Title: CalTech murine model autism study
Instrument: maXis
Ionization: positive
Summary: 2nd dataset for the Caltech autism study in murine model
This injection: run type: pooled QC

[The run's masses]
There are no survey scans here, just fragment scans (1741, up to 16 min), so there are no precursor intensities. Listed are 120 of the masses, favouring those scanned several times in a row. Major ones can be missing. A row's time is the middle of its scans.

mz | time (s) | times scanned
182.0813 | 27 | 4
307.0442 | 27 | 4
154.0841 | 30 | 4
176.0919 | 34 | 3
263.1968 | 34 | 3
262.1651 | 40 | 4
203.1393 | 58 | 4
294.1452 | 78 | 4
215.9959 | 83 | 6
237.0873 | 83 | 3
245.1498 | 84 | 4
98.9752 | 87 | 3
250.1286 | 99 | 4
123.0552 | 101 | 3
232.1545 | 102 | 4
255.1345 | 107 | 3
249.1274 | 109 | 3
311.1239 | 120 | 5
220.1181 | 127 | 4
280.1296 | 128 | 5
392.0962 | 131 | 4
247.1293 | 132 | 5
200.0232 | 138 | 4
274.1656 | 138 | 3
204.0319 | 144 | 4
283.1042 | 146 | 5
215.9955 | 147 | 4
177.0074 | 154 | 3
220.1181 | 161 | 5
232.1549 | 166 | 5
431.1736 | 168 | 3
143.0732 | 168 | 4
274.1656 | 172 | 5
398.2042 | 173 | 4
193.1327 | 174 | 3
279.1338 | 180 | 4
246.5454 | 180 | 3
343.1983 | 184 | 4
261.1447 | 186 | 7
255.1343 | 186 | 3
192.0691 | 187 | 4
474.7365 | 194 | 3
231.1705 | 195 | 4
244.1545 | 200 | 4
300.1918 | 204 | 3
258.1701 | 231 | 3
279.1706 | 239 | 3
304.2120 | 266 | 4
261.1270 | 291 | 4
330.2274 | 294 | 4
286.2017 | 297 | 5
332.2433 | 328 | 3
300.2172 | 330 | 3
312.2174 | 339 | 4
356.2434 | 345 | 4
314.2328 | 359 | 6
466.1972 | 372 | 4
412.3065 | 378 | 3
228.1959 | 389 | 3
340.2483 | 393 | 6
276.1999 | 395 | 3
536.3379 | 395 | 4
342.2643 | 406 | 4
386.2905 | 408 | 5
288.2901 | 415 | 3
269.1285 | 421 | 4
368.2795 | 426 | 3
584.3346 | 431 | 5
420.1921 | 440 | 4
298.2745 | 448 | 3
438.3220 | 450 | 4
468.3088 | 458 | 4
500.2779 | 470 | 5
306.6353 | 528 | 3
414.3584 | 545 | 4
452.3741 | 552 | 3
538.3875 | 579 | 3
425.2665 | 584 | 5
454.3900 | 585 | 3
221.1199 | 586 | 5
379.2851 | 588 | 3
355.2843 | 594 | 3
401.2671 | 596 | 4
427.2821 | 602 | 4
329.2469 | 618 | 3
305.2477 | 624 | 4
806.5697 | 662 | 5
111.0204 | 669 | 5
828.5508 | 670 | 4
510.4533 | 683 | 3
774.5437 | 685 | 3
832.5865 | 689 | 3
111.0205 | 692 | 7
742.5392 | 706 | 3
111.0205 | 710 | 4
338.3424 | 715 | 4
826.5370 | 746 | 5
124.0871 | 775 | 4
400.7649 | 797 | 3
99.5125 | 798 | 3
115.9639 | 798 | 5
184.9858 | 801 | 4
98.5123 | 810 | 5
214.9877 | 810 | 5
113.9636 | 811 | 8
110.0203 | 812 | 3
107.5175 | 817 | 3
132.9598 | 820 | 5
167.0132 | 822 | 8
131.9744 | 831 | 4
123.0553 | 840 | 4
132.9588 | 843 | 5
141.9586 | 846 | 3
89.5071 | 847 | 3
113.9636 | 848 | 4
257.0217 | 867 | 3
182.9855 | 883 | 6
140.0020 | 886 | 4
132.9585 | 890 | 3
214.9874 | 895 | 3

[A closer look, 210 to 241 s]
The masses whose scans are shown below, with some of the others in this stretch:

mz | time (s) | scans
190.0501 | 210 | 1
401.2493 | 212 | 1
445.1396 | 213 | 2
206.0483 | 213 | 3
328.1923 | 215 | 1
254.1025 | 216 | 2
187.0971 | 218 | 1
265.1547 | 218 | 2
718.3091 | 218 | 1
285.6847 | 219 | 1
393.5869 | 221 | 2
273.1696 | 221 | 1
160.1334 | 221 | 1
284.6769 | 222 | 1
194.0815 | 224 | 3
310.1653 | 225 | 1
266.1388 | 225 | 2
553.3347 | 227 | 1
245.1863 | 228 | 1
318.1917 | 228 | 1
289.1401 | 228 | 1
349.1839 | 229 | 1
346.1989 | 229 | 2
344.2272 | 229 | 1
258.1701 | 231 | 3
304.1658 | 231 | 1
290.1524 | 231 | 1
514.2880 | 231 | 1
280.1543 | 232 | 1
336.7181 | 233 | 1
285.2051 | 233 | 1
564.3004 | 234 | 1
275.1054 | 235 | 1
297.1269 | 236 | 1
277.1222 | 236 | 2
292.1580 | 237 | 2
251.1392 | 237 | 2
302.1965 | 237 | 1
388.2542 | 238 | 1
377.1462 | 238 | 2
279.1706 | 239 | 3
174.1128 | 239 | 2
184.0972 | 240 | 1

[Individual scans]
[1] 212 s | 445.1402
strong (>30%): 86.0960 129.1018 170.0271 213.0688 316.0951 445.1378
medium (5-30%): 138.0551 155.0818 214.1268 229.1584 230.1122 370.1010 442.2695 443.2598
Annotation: Likely formula C17H24N4O8S ([M+H]+, ion C17H25N4O8S+). This scan alone may not settle the call. Confidence 0.78.
Structure candidates for C17H24N4O8S [M+H]+, most likely first: NC(CCC(=O)NC(CSCCCN1C(=O)C=CC1=O)C(=O)NCC(=O)O)C(=O)O (in silico) (0.11); other (0.89)
Fragment ions: m/z 445.1378 C17H25N4O8S+ (precursor); m/z 316.0951 C12H18N3O5S+; m/z 230.1122 C15H18S+•; m/z 214.1268 C11H20NOS+; m/z 213.0688 C9H13N2O2S+; m/z 170.0271 C7H8NO2S+; m/z 155.0818 C7H11N2O2+; m/z 138.0551 C7H8NO2+; m/z 129.1018 C6H13N2O+; m/z 86.0960 C5H12N+

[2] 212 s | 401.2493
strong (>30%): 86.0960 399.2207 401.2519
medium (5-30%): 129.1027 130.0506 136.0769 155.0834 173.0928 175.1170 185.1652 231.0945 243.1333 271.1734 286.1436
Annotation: By mass alone: 130.0506 C5H8NO3+, 129.1027 C6H13N2O+, 86.0960 C5H12N+. Often a marker: 86.0960 (leucine or isoleucine immonium); isomers are possible. Formula: undetermined. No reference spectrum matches.

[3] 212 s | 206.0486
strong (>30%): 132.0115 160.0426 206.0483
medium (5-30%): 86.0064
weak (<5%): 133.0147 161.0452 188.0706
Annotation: Likely formula C7H11NO4S ([M+H]+, ion C7H12NO4S+). Confidence 0.94.
Structure candidates for C7H11NO4S [M+H]+, most likely first: 2-ethoxycarbonyl-1,3-thiazolidine-4-carboxylic acid, CCOC(=O)C1NC(C(=O)O)CS1 (0.18); CC(C(=O)O)C1NC(C(=O)O)CS1 (in silico) (0.09); other (0.73)
Fragment ions: m/z 206.0483 C7H12NO4S+ (precursor); m/z 160.0426 C6H10NO2S+ (CH2O2 lost); m/z 132.0115 C4H6NO2S+ (C3H6O2 lost); m/z 86.0064 C3H4NS+

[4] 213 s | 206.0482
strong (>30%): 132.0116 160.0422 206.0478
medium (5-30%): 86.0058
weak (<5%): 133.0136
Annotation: Likely formula C7H11NO4S ([M+H]+, ion C7H12NO4S+). Confidence 0.94. Likely class: Carboxylic acids and derivatives.
Structure candidates for C7H11NO4S [M+H]+, most likely first: 2-ethoxycarbonyl-1,3-thiazolidine-4-carboxylic acid, CCOC(=O)C1NC(C(=O)O)CS1 (0.18); CC(C(=O)O)C1NC(C(=O)O)CS1 (in silico) (0.09); other (0.73)
Fragment ions: m/z 206.0478 C7H12NO4S+ (precursor); m/z 160.0422 C6H10NO2S+ (CH2O2 lost); m/z 132.0116 C4H6NO2S+ (C3H6O2 lost); m/z 86.0058 C3H4NS+

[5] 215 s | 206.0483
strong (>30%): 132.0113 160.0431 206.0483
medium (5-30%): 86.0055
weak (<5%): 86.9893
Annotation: Likely formula C7H11NO4S ([M+H]+, ion C7H12NO4S+). Confidence 0.94.
Structure candidates for C7H11NO4S [M+H]+, most likely first: 2-ethoxycarbonyl-1,3-thiazolidine-4-carboxylic acid, CCOC(=O)C1NC(C(=O)O)CS1 (0.18); CC(C(=O)O)C1NC(C(=O)O)CS1 (in silico) (0.09); other (0.73)
Fragment ions: m/z 206.0483 C7H12NO4S+ (precursor); m/z 160.0431 C6H10NO2S+ (CH2O2 lost); m/z 132.0113 C4H6NO2S+ (C3H6O2 lost); m/z 86.9893 C3H3OS+; m/z 86.0055 C3H4NS+

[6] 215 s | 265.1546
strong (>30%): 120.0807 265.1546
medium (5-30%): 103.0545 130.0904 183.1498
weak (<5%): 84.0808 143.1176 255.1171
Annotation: Likely formula C14H20N2O3 ([M+H]+, ion C14H21N2O3+). Confidence 0.95. Likely class: Carboxylic acids and derivatives.
Fragment ions: m/z 265.1546 C14H21N2O3+ (precursor); m/z 183.1498 C10H19N2O+ (C4H2O2 lost); m/z 143.1176 C7H15N2O+; m/z 120.0807 C8H10N+; m/z 103.0545 C8H7+; m/z 84.0808 C5H10N+

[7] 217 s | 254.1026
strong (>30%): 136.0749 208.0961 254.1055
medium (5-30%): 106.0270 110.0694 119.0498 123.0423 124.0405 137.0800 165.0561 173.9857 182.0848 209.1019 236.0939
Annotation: Losses from the precursor: CH2O2 to 208.0961. Formula: undetermined. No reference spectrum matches.

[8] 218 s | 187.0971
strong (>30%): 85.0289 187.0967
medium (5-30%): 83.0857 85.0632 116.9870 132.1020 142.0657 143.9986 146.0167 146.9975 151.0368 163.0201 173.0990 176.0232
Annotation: Best ion formula, uncertain: C9H15O4+. Confidence 0.53.
Fragment ions: m/z 187.0967 C9H15O4+ (precursor); m/z 85.0289 C4H5O2+; m/z 83.0857 C6H11+

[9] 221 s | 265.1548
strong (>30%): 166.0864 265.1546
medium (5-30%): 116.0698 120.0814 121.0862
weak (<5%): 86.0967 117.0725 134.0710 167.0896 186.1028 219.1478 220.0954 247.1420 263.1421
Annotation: Likely formula C14H20N2O3 ([M+H]+, ion C14H21N2O3+). This scan alone may not settle the call. Confidence 0.76.
Structure candidates for C14H20N2O3 [M+H]+, most likely first: 2-(5-aminopentanoylamino)-3-phenylpropanoic acid, NCCCCC(=O)NC(Cc1ccccc1)C(=O)O (0.14); Valylphenylalanine, CC(C)C(N)C(=O)NC(Cc1ccccc1)C(=O)O (0.04); 2-(4-aminopentanoylamino)-3-phenylpropanoic acid, CC(N)CCC(=O)NC(Cc1ccccc1)C(=O)O (0.03); other (0.79)
Fragment ions: m/z 265.1546 C14H21N2O3+ (precursor); m/z 166.0864 C9H12NO2+ (C5H9NO lost); m/z 120.0814 C8H10N+; m/z 116.0698 C5H10NO2+; m/z 86.0967 C5H12N+

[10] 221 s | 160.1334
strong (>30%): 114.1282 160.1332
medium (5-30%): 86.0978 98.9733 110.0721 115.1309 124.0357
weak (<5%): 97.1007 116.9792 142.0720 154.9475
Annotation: Composition C8H18NO2+; not identified further. Confidence 1.00.
Fragment ions: m/z 160.1332 C8H18NO2+ (precursor); m/z 114.1282 C7H16N+ (CH2O2 lost); m/z 97.1007 C7H13+ (CH5NO2 lost)

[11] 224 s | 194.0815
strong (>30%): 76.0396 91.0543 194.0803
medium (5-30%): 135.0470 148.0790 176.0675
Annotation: Putatively Phenylacetylglycine (C10H11NO3, [M+H]+): O=C(O)CN=C(O)Cc1ccccc1.
Fragment ions: m/z 194.0803 C10H12NO3+ (precursor); m/z 91.0543 C7H7+ benzyl/tropylium; m/z 76.0396 C2H6NO2+

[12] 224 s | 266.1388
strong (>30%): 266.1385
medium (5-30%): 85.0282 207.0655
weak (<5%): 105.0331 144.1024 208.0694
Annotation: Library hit: Benzoyl-carnitine; C14H20NO4; [M]+; C[N+](C)(C)CC(CC(=O)O)OC(=O)c1ccccc1.
Fragment ions: m/z 266.1385 C14H20NO4+ (precursor); m/z 207.0655 C11H11O4+ (C3H9N lost); m/z 144.1024 C7H14NO2+; m/z 105.0331 C7H5O+ benzoyl; m/z 85.0282 C4H5O2+ acylcarnitine marker

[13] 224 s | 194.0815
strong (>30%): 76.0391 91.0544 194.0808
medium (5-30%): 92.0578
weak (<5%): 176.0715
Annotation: Putatively Phenylacetylglycine (C10H11NO3, [M+H]+): O=C(O)CN=C(O)Cc1ccccc1.
Fragment ions: m/z 194.0808 C10H12NO3+ (precursor); m/z 176.0715 C10H10NO2+ (H2O lost); m/z 91.0544 C7H7+ benzyl/tropylium; m/z 76.0391 C2H6NO2+

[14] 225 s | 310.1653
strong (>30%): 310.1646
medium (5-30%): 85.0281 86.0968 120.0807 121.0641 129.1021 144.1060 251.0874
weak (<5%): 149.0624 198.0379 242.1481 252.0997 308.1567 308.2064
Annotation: Composition C16H24NO5+; not identified further. Confidence 0.97.
Fragment ions: m/z 310.1646 C16H24NO5+ (precursor); m/z 252.0997 C13H16O5+•; m/z 121.0641 C8H9O+; m/z 120.0807 C8H10N+; m/z 86.0968 C5H12N+; m/z 85.0281 C4H5O2+

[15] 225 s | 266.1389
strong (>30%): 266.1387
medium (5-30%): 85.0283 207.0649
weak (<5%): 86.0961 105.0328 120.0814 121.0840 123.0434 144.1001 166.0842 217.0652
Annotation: Composition C14H20NO4+; not identified further. This scan alone may not settle the call. Confidence 0.95.
Fragment ions: m/z 266.1387 C14H20NO4+ (precursor); m/z 207.0649 C11H11O4+ (C3H9N lost); m/z 123.0434 C7H7O2+; m/z 120.0814 C8H10N+; m/z 105.0328 C7H5O+; m/z 86.0961 C5H12N+; m/z 85.0283 C4H5O2+

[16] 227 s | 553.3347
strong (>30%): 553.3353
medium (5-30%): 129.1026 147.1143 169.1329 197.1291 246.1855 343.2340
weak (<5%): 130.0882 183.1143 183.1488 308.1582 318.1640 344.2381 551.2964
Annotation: By mass alone: 129.1026 C6H13N2O+. Formula: undetermined. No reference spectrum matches.

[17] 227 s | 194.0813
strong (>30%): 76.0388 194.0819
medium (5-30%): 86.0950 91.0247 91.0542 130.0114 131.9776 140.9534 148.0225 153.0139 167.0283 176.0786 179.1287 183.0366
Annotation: Composition C10H12NO3+; not identified further.

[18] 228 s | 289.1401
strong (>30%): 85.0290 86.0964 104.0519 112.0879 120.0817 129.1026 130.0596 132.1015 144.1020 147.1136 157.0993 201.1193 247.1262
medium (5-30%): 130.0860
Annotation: Likely formula C12H20N2O6 ([M+H]+, ion C12H21N2O6+). This scan alone may not settle the call. Confidence 0.92.
Fragment ions: m/z 147.1136 C6H15N2O2+; m/z 144.1020 C7H14NO2+; m/z 132.1015 C6H14NO2+; m/z 130.0860 C6H12NO2+; m/z 129.1026 C6H13N2O+; m/z 120.0817 C8H10N+; m/z 86.0964 C5H12N+; m/z 85.0290 C4H5O2+

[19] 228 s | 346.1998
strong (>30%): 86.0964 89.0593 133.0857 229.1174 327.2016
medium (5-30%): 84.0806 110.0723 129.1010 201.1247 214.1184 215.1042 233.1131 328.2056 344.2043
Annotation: By mass alone: 89.0593 C4H9O2+, 86.0964 C5H12N+, 84.0806 C5H10N+. Often a marker: 89.0593 (polyethylene glycol unit), 86.0964 (leucine or isoleucine immonium); isomers are possible. Formula: undetermined. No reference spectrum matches.

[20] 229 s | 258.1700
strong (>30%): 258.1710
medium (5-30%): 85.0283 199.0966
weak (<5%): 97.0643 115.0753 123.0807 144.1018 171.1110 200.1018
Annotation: Fragments are those of a acylcarnitine. Mass fits CAR 6:1, C13H23NO4, as [M+H]+. Double-bond position and branching are not determined.
Fragment ions: m/z 258.1710 C13H24NO4+ (precursor); m/z 199.0966 C10H15O4+ (C3H9N lost); m/z 144.1018 C7H14NO2+; m/z 123.0807 C8H11O+; m/z 115.0753 C6H11O2+; m/z 97.0643 C6H9O+; m/z 85.0283 C4H5O2+

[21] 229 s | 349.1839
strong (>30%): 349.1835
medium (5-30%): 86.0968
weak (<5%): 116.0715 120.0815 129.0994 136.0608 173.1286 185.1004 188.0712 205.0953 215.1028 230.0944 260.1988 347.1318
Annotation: By mass alone: 173.1286 C8H17N2O2+, 120.0815 C8H10N+, 116.0715 C5H10NO2+, 86.0968 C5H12N+. Often a marker: 120.0815 (phenylalanine immonium), 86.0968 (leucine or isoleucine immonium); isomers are possible. Formula: undetermined. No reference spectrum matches.

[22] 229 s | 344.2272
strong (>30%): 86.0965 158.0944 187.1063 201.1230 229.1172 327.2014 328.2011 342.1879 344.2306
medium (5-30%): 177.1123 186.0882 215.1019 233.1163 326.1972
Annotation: Best ion formula, uncertain: C14H34NO8+. This spectrum alone may not be enough to confirm it.

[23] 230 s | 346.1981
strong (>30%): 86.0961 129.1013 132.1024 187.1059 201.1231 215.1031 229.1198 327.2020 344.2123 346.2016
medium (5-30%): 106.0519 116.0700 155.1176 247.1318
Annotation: By mass alone: 132.1024 C6H14NO2+, 116.0700 C5H10NO2+, 86.0961 C5H12N+. Often a marker: 86.0961 (leucine or isoleucine immonium); isomers are possible. Formula: undetermined. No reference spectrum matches.

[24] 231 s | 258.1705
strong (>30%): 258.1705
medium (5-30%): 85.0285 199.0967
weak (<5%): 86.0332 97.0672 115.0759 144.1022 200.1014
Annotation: Level 3: CAR 6:1 | C13H23NO4 | [M+H]+.
Fragment ions: m/z 258.1705 C13H24NO4+ (precursor); m/z 199.0967 C10H15O4+ (C3H9N lost); m/z 144.1022 C7H14NO2+; m/z 115.0759 C6H11O2+; m/z 85.0285 C4H5O2+

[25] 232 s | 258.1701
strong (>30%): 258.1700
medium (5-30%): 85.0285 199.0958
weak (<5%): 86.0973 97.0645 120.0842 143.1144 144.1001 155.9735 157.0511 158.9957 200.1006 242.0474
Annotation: Composition C13H24NO4+; not identified further. Confidence 1.00.
Fragment ions: m/z 258.1700 C13H24NO4+ (precursor); m/z 199.0958 C10H15O4+ (C3H9N lost); m/z 97.0645 C6H9O+; m/z 86.0973 C5H12N+; m/z 85.0285 C4H5O2+

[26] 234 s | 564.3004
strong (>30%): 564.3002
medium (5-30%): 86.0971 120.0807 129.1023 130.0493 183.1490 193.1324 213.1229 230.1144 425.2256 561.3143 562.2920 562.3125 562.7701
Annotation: By mass alone: 130.0493 C5H8NO3+, 129.1023 C6H13N2O+, 120.0807 C8H10N+, 86.0971 C5H12N+. Often a marker: 120.0807 (phenylalanine immonium), 86.0971 (leucine or isoleucine immonium); isomers are possible. Formula: undetermined. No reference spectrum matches.

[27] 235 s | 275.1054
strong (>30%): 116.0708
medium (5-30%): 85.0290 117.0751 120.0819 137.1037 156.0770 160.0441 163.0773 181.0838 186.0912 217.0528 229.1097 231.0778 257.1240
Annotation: By mass alone: 116.0708 C5H10NO2+, 85.0290 C4H5O2+. Formula: undetermined. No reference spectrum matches.

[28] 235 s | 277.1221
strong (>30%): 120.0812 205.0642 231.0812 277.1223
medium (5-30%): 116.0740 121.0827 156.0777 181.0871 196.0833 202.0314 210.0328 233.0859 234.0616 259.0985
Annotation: Losses from the precursor: C2H6O to 231.0812. By mass alone: 120.0812 C8H10N+. Often a marker: 120.0812 (phenylalanine immonium); isomers are possible. Tentative formulas, best first: C11H21N2O4S+, score 0.18. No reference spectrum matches.

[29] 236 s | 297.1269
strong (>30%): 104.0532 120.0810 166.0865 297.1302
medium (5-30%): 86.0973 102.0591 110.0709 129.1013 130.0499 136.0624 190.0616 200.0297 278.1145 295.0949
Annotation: Likely formula C14H20N2O3S ([M+H]+, ion C14H21N2O3S+). Confidence 0.90.
Fragment ions: m/z 297.1302 C14H21N2O3S+ (precursor); m/z 166.0865 C9H12NO2+; m/z 136.0624 C7H8N2O+•; m/z 130.0499 C5H8NO3+; m/z 120.0810 C8H10N+; m/z 104.0532 C4H10NS+; m/z 86.0973 C5H12N+

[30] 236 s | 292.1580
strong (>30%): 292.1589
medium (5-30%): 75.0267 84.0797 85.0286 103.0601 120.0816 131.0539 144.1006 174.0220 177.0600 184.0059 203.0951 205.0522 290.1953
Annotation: By mass alone: 120.0816 C8H10N+, 85.0286 C4H5O2+. Often a marker: 120.0816 (phenylalanine immonium); isomers are possible. Formula: undetermined. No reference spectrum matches.

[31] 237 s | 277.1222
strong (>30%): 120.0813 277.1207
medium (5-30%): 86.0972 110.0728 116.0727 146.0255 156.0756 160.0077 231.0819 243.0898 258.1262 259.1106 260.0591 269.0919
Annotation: Losses from the precursor: H2O to 259.1106. By mass alone: 120.0813 C8H10N+, 86.0972 C5H12N+. Often a marker: 120.0813 (phenylalanine immonium), 86.0972 (leucine or isoleucine immonium); isomers are possible. Tentative formulas, best first: C11H21N2O4S+, score 0.18. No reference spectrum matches.

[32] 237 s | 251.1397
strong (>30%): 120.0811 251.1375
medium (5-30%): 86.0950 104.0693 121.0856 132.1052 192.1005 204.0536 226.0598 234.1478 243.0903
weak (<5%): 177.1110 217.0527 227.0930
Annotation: By mass alone: 120.0811 C8H10N+. Often a marker: 120.0811 (phenylalanine immonium); isomers are possible. Tentative formulas, best first: C13H19N2O3+, score 0.14. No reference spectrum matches.

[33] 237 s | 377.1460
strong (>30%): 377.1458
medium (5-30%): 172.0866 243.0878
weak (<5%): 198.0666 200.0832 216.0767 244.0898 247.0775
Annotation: Tentative: Riboflavin (C17H20N4O6, [M+H]+), Cc1cc2nc3c(=O)[nH]c(=O)nc-3n(CC(O)C(O)C(O)CO)c2cc1C, or a close isomer.
Fragment ions: m/z 377.1458 C17H21N4O6+ (precursor); m/z 198.0666 C11H8N3O+; m/z 172.0866 C10H10N3+

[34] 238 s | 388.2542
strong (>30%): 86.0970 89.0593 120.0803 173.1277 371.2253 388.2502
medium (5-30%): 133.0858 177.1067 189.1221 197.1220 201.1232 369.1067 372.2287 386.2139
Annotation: Best ion formula, uncertain: C16H38NO9+. This spectrum alone may not be enough to confirm it.

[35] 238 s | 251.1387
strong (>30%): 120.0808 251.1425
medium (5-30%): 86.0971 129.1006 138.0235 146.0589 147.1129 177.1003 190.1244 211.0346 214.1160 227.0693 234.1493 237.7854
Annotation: Best ion formula, uncertain: C13H19N2O3+. Confidence 0.57.
Fragment ions: m/z 147.1129 C6H15N2O2+; m/z 120.0808 C8H10N+; m/z 86.0971 C5H12N+

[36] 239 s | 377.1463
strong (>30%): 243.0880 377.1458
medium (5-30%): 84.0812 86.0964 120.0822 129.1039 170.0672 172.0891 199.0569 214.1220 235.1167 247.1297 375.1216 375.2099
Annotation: [M+H]+ of C17H20N4O6; best candidate, uncertain: Riboflavin, Cc1cc2nc3c(=O)[nH]c(=O)nc-3n(CC(O)C(O)C(O)CO)c2cc1C. Confidence 0.56. Likely class: Pteridines and derivatives.
Structure candidates for C17H20N4O6 [M+H]+, most likely first: Riboflavin, Cc1cc2nc3c(=O)[nH]c(=O)nc-3n(CC(O)C(O)C(O)CO)c2cc1C (0.56); Cc1ccc2c(nc3c(=O)[nH]c(=O)nc-3n2CC(O)C(O)C(O)CO)c1C (0.12); other (0.32)
Fragment ions: m/z 377.1458 C17H21N4O6+ (precursor); m/z 243.0880 C12H11N4O2+; m/z 214.1220 C14H16NO+; m/z 172.0891 C12H12O+•; m/z 86.0964 C5H12N+; m/z 84.0812 C5H10N+

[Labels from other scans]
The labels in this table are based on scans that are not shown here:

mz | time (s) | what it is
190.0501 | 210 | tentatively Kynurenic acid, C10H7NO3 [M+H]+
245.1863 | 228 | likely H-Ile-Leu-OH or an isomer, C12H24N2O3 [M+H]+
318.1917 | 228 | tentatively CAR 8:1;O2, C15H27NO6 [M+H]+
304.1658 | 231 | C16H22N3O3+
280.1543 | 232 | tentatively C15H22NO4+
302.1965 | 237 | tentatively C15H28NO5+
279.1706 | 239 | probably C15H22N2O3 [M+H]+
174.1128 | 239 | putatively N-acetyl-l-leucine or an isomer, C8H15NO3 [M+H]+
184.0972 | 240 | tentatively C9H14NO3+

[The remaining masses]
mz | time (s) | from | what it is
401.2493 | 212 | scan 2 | unassigned
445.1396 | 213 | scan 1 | probably C17H24N4O8S [M+H]+
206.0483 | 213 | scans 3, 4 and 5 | probably C7H11NO4S [M+H]+
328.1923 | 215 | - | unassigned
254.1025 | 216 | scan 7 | unassigned
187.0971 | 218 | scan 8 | tentatively C9H15O4+
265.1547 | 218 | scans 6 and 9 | probably C14H20N2O3 [M+H]+
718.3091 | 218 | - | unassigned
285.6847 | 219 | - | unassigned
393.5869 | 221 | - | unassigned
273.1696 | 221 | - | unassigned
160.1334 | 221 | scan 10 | C8H18NO2+
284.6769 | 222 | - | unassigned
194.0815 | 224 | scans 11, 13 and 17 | putatively Phenylacetylglycine, C10H11NO3 [M+H]+
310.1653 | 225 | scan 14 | C16H24NO5+
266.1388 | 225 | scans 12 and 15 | putatively Benzoyl-carnitine, C14H20NO4 [M]+
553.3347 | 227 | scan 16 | unassigned
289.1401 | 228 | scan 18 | probably C12H20N2O6 [M+H]+
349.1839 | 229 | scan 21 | unassigned
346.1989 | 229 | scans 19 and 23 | unassigned
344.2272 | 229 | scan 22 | tentatively C14H34NO8+
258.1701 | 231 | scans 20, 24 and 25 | CAR 6:1, C13H23NO4 [M+H]+
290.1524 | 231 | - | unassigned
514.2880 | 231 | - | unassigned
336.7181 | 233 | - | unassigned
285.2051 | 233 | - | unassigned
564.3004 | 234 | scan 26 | unassigned
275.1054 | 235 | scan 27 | unassigned
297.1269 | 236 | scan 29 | probably C14H20N2O3S [M+H]+
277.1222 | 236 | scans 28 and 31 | unassigned
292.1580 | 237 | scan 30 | unassigned
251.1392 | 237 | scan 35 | tentatively C13H19N2O3+
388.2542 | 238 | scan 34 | tentatively C16H38NO9+
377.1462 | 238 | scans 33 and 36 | tentatively Riboflavin or an isomer, C17H20N4O6 [M+H]+